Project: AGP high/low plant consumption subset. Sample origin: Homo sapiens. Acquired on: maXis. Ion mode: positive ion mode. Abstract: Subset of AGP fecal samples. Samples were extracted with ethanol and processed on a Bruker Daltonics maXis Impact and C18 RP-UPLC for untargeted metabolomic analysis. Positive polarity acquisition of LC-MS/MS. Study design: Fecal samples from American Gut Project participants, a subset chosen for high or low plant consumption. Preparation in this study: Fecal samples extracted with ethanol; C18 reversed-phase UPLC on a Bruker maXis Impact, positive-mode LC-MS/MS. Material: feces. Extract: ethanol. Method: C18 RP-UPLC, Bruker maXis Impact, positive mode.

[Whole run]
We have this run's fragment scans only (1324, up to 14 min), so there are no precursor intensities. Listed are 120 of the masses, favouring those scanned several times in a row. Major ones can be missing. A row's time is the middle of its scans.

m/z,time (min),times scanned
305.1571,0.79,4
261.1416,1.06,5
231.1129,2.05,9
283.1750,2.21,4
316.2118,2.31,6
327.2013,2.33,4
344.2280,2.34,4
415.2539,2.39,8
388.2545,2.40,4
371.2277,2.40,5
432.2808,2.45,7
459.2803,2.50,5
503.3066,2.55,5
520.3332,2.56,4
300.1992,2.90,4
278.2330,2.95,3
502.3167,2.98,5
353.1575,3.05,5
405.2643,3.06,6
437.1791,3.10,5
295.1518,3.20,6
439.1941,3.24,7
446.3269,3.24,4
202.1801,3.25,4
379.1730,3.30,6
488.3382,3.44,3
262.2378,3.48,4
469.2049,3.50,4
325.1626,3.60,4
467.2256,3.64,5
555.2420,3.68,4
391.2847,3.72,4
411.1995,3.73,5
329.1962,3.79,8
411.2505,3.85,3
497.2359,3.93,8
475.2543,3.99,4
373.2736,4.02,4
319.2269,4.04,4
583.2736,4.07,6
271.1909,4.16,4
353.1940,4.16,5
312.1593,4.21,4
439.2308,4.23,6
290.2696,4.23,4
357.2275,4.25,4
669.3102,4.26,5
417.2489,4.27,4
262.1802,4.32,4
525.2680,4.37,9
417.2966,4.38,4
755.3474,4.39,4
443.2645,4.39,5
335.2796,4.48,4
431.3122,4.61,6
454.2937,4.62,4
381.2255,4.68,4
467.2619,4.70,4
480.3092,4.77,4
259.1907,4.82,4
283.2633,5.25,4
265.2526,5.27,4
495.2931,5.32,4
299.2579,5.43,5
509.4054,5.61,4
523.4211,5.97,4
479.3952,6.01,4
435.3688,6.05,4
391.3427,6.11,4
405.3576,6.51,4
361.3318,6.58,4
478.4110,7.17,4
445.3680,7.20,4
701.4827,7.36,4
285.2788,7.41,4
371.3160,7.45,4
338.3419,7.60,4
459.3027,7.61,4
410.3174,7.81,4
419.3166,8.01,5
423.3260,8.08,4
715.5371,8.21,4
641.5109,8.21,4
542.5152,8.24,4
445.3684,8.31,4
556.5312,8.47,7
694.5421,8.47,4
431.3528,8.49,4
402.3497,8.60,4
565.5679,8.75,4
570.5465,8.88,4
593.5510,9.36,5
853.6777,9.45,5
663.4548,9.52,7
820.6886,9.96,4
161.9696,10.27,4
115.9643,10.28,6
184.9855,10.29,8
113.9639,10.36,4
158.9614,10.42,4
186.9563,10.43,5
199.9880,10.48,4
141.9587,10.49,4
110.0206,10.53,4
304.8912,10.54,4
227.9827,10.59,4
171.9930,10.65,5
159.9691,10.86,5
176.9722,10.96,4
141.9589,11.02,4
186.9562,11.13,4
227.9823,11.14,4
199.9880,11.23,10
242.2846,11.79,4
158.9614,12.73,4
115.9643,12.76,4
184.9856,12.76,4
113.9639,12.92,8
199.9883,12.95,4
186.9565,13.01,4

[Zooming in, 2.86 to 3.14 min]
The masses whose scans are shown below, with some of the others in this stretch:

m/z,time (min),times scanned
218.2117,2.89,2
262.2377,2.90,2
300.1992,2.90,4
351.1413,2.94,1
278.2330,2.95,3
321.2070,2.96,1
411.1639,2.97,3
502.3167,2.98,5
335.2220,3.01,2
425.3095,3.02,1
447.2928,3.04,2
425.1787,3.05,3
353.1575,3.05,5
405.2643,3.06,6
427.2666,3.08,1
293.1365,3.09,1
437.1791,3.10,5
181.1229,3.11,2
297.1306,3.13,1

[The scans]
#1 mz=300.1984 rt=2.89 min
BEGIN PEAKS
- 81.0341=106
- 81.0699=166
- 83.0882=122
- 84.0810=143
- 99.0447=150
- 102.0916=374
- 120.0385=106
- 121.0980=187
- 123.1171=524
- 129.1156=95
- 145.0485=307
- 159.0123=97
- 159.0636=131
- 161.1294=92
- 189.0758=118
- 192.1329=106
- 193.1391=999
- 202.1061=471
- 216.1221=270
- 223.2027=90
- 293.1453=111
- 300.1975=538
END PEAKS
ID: By mass alone: 123.1171 C9H15+, 102.0916 C5H12NO+, 99.0447 C5H7O2+, 84.0810 C5H10N+, 81.0699 C6H9+, 81.0341 C5H5O+.

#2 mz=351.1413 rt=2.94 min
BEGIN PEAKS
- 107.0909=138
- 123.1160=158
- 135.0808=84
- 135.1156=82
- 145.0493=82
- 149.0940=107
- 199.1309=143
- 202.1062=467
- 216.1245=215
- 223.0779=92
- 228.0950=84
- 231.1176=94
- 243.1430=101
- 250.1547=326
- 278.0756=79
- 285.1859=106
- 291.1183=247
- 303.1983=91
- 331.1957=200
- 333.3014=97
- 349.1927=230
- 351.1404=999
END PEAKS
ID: By mass alone: 135.0808 C9H11O+.

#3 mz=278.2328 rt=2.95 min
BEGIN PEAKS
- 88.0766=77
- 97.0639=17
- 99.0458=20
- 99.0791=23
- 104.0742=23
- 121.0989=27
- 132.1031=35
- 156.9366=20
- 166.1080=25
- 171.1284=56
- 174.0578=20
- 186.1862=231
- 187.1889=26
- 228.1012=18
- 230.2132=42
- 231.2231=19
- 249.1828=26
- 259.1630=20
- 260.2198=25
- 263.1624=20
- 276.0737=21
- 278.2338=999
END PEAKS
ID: Tentative composition C14H32NO4+.
Peaks: 88.0766 C4H10NO+ | 132.1031 C6H14NO2+ | 166.1080 C6H16NO4+ | 186.1862 C11H24NO+ | 278.2338 precursor

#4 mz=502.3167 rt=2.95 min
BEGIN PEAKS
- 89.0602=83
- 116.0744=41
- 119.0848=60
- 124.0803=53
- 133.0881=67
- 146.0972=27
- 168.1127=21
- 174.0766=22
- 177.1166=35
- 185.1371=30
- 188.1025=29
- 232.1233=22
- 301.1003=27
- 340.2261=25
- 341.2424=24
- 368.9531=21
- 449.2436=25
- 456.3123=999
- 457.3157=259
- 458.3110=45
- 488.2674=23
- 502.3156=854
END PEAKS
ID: Likely formula C29H43NO6 ([M+H]+, ion C29H44NO6+).
Peaks: 119.0848 C9H11+ | 456.3123 C28H42NO4+ | 502.3156 precursor

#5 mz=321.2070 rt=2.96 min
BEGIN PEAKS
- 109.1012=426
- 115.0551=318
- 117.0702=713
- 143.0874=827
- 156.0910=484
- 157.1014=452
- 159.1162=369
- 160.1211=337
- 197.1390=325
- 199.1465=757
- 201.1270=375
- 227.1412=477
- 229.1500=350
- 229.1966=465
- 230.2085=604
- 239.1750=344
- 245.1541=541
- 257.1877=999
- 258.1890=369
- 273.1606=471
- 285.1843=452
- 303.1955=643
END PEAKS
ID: By mass alone: 157.1014 C12H13+, 117.0702 C9H9+, 109.1012 C8H13+.

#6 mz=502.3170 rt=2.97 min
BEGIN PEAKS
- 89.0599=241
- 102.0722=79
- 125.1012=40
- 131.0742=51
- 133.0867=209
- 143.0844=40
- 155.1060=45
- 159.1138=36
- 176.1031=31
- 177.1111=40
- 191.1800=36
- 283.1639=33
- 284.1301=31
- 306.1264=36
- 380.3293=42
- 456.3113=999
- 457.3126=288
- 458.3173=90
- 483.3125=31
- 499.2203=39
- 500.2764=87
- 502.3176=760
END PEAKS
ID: Likely formula C29H43NO6 ([M+H]+, ion C29H44NO6+).
Peaks: 155.1060 C9H15O2+ | 456.3113 C28H42NO4+ | 502.3176 precursor

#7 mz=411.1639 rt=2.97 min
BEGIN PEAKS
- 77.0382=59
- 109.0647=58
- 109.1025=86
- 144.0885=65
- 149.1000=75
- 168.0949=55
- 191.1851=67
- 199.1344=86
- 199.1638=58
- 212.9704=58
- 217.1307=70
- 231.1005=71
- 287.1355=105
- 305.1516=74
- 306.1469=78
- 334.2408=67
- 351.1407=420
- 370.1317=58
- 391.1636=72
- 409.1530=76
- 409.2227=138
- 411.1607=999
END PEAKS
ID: Precursor loses C6H12O6 to 231.1005. By mass alone: 109.0647 C7H9O+, 77.0382 C6H5+.

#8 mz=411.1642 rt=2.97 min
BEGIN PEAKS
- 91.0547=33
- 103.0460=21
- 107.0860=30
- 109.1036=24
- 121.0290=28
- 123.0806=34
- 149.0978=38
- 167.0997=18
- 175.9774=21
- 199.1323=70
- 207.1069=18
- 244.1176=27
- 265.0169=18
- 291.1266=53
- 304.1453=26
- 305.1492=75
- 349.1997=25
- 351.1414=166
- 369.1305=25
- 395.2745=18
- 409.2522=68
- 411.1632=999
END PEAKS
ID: By mass alone: 123.0806 C8H11O+, 107.0860 C8H11+, 91.0547 C7H7+.

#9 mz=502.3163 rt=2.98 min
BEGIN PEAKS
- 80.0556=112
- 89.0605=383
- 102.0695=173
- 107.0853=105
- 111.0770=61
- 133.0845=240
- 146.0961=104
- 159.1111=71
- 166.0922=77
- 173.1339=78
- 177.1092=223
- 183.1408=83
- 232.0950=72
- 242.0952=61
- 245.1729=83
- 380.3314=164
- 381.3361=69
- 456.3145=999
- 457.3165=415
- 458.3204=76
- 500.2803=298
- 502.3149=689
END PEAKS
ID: Tentative composition C29H44NO6+.

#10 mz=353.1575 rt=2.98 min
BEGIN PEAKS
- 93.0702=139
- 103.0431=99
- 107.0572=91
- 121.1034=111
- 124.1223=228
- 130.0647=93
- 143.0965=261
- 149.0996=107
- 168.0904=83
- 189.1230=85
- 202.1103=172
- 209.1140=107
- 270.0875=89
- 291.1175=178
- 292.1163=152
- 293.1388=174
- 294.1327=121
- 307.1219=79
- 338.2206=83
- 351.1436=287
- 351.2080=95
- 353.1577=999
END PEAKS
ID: Tentative composition C16H26NaO7+. This scan alone may not settle the call.

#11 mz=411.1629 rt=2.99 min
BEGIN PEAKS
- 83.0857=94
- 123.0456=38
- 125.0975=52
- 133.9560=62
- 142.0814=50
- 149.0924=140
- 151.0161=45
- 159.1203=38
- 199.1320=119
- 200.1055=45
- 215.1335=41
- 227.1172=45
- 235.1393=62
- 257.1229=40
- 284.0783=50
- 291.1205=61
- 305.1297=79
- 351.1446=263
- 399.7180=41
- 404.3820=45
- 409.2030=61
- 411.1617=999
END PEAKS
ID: By mass alone: 149.0924 C5H13N2O3+, 83.0857 C6H11+.

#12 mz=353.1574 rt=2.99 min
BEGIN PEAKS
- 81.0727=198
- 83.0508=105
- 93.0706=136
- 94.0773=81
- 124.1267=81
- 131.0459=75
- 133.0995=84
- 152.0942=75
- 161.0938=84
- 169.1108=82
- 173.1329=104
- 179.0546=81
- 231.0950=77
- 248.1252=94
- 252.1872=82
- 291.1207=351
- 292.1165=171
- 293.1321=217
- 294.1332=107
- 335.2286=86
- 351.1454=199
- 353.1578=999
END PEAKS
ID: Tentative composition C16H26NaO7+.

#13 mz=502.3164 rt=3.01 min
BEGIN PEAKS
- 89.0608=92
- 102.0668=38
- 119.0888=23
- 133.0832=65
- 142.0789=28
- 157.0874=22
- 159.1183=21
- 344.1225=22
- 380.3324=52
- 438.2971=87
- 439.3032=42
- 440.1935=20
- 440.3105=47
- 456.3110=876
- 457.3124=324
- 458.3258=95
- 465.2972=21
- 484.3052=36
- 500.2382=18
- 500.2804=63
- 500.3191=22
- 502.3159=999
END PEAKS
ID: Tentative composition C29H44NO6+. This scan alone may not settle the call.
Peaks: 380.3324 C27H42N+ | 456.3110 C28H42NO4+ | 458.3258 C28H44NO4+ | 484.3052 C29H42NO5+ | 502.3159 precursor

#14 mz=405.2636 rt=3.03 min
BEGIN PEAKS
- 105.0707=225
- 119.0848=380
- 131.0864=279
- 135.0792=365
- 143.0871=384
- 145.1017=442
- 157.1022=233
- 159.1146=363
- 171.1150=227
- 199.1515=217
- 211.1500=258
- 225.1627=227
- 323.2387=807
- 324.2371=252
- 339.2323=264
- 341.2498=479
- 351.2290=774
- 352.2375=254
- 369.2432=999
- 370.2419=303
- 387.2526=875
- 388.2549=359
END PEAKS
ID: The ion is C24H37O5+.

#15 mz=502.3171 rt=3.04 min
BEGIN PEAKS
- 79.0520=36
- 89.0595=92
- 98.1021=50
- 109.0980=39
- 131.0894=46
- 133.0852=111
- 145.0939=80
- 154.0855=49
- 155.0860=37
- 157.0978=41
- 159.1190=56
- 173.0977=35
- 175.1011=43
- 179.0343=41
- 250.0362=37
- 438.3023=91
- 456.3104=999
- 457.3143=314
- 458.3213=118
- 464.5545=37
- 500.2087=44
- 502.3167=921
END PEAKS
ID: Tentative composition C29H44NO6+.
Peaks: 179.0343 C9H7O4+ | 438.3023 C28H40NO3+ | 456.3104 C28H42NO4+ | 502.3167 precursor

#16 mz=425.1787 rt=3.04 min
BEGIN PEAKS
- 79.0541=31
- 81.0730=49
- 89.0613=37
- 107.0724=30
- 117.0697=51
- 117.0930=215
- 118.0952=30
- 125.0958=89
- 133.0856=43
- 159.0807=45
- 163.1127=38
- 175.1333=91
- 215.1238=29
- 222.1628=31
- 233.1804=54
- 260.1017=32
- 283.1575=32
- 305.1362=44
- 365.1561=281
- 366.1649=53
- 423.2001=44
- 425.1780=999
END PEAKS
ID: Tentative composition C19H30NaO9+.

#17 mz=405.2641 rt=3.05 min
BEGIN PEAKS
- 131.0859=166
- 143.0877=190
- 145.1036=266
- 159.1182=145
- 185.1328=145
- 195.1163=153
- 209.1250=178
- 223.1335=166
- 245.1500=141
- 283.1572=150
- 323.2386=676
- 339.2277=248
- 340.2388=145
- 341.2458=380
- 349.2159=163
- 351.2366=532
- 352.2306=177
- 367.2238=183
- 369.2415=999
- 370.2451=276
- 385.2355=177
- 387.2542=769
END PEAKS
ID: Likely formula C24H36O5 ([M+H]+, ion C24H37O5+).

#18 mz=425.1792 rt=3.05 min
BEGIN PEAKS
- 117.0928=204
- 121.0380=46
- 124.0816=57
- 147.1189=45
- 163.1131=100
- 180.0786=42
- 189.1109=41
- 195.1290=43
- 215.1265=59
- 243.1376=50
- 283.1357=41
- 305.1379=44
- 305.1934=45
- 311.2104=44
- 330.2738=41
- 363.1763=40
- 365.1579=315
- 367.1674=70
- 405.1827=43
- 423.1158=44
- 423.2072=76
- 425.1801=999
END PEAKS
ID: Precursor loses C2H4O2 to 365.1579.

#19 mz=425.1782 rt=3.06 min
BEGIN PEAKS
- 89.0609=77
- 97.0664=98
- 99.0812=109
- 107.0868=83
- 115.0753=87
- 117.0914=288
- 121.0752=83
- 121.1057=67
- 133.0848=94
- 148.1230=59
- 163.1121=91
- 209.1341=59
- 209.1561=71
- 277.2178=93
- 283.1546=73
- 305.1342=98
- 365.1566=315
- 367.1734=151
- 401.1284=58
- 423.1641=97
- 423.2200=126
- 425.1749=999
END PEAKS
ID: Precursor loses C2H4O2 to 365.1566. By mass alone: 163.1121 C11H15O+, 117.0914 C6H13O2+, 115.0753 C6H11O2+, 99.0812 C6H11O+.

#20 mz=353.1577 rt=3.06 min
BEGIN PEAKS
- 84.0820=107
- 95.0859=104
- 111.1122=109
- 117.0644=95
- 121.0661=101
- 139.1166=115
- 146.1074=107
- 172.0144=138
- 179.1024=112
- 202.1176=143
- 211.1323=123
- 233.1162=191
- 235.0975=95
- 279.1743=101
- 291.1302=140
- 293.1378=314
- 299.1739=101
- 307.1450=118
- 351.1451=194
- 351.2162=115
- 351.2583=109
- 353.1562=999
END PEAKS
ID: Precursor loses C2H4O2 to 293.1378. By mass alone: 95.0859 C7H11+.

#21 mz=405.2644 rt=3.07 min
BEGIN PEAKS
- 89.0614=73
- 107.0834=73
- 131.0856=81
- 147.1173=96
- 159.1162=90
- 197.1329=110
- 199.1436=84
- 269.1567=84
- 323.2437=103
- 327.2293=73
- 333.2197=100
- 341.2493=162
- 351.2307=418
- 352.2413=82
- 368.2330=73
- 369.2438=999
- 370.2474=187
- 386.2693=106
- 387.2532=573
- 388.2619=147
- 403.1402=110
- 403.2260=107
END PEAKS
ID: Likely formula C24H36O5 ([M+H]+, ion C24H37O5+).
Peaks: 131.0856 C10H11+ | 147.1173 C11H15+ | 159.1162 C12H15+ | 197.1329 C15H17+ | 341.2493 C23H33O2+ | 369.2438 C24H33O3+ | 387.2532 C24H35O4+ | 388.2619 C24H36O4+•
Possible structures for C24H36O5 [M+H]+ (probability): 2beta,3beta-Dihydroxy-6-oxo-5alpha-chol-7-en-24-oic acid, CC(CCC(=O)O)C1CCC2C3=CC(=O)C4CC(O)C(O)CC4(C)C3CCC21C, p=0.09 | 3alpha-Hydroxy-1,7-dioxo-5beta-cholan-24-oic Acid, CC(CCC(=O)O)C1CCC2C3C(=O)CC4CC(O)CC(=O)C4(C)C3CCC12C, p=0.07 | not listed, p=0.84

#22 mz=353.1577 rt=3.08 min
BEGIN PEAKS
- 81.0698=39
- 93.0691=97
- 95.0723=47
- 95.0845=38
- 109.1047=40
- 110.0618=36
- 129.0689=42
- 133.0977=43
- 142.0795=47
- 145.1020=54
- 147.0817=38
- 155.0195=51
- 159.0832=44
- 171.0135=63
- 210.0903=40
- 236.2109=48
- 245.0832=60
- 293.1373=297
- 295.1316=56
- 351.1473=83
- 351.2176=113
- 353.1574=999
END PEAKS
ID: The ion is C16H26NaO7+. This scan alone may not settle the call.

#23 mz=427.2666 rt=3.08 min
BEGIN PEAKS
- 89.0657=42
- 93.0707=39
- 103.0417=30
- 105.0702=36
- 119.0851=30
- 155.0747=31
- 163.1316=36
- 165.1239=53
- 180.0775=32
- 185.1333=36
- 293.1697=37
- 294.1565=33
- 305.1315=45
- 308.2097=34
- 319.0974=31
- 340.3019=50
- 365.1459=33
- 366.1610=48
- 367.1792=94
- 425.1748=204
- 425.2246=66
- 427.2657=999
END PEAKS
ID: By mass alone: 165.1239 C6H17N2O3+, 105.0702 C8H9+.

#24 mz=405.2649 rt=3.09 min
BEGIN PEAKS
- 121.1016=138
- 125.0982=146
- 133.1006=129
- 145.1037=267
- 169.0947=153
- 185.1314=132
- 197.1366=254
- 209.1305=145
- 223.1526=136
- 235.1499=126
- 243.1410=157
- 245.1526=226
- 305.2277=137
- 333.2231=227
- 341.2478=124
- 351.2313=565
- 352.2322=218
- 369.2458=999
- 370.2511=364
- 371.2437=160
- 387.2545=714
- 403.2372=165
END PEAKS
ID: Likely formula C24H36O5 ([M+H]+, ion C24H37O5+).

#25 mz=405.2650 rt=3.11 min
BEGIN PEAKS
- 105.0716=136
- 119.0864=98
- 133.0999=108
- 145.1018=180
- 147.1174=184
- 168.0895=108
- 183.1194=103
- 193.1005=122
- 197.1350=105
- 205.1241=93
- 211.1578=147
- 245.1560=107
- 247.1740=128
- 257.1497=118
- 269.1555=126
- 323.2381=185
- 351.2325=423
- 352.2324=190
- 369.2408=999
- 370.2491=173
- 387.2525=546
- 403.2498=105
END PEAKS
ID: The ion is C24H37O5+. This scan alone may not settle the call.

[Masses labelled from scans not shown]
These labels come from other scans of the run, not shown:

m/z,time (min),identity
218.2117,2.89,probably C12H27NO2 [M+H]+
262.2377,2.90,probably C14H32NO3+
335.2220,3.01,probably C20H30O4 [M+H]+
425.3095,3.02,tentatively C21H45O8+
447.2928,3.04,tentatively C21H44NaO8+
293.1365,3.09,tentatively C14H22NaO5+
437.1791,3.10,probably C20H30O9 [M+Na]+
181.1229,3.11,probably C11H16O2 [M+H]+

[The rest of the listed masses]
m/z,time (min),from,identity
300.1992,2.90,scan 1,not assigned
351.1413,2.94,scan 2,not assigned
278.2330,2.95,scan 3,tentatively C14H32NO4+
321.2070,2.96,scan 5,not assigned
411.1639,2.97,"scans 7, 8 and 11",not assigned
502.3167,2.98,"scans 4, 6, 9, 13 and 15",probably C29H43NO6 [M+H]+
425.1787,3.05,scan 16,tentatively C19H30NaO9+
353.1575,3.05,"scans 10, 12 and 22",tentatively C16H26NaO7+
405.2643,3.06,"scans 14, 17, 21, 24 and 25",probably C24H36O5 [M+H]+
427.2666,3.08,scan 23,not assigned
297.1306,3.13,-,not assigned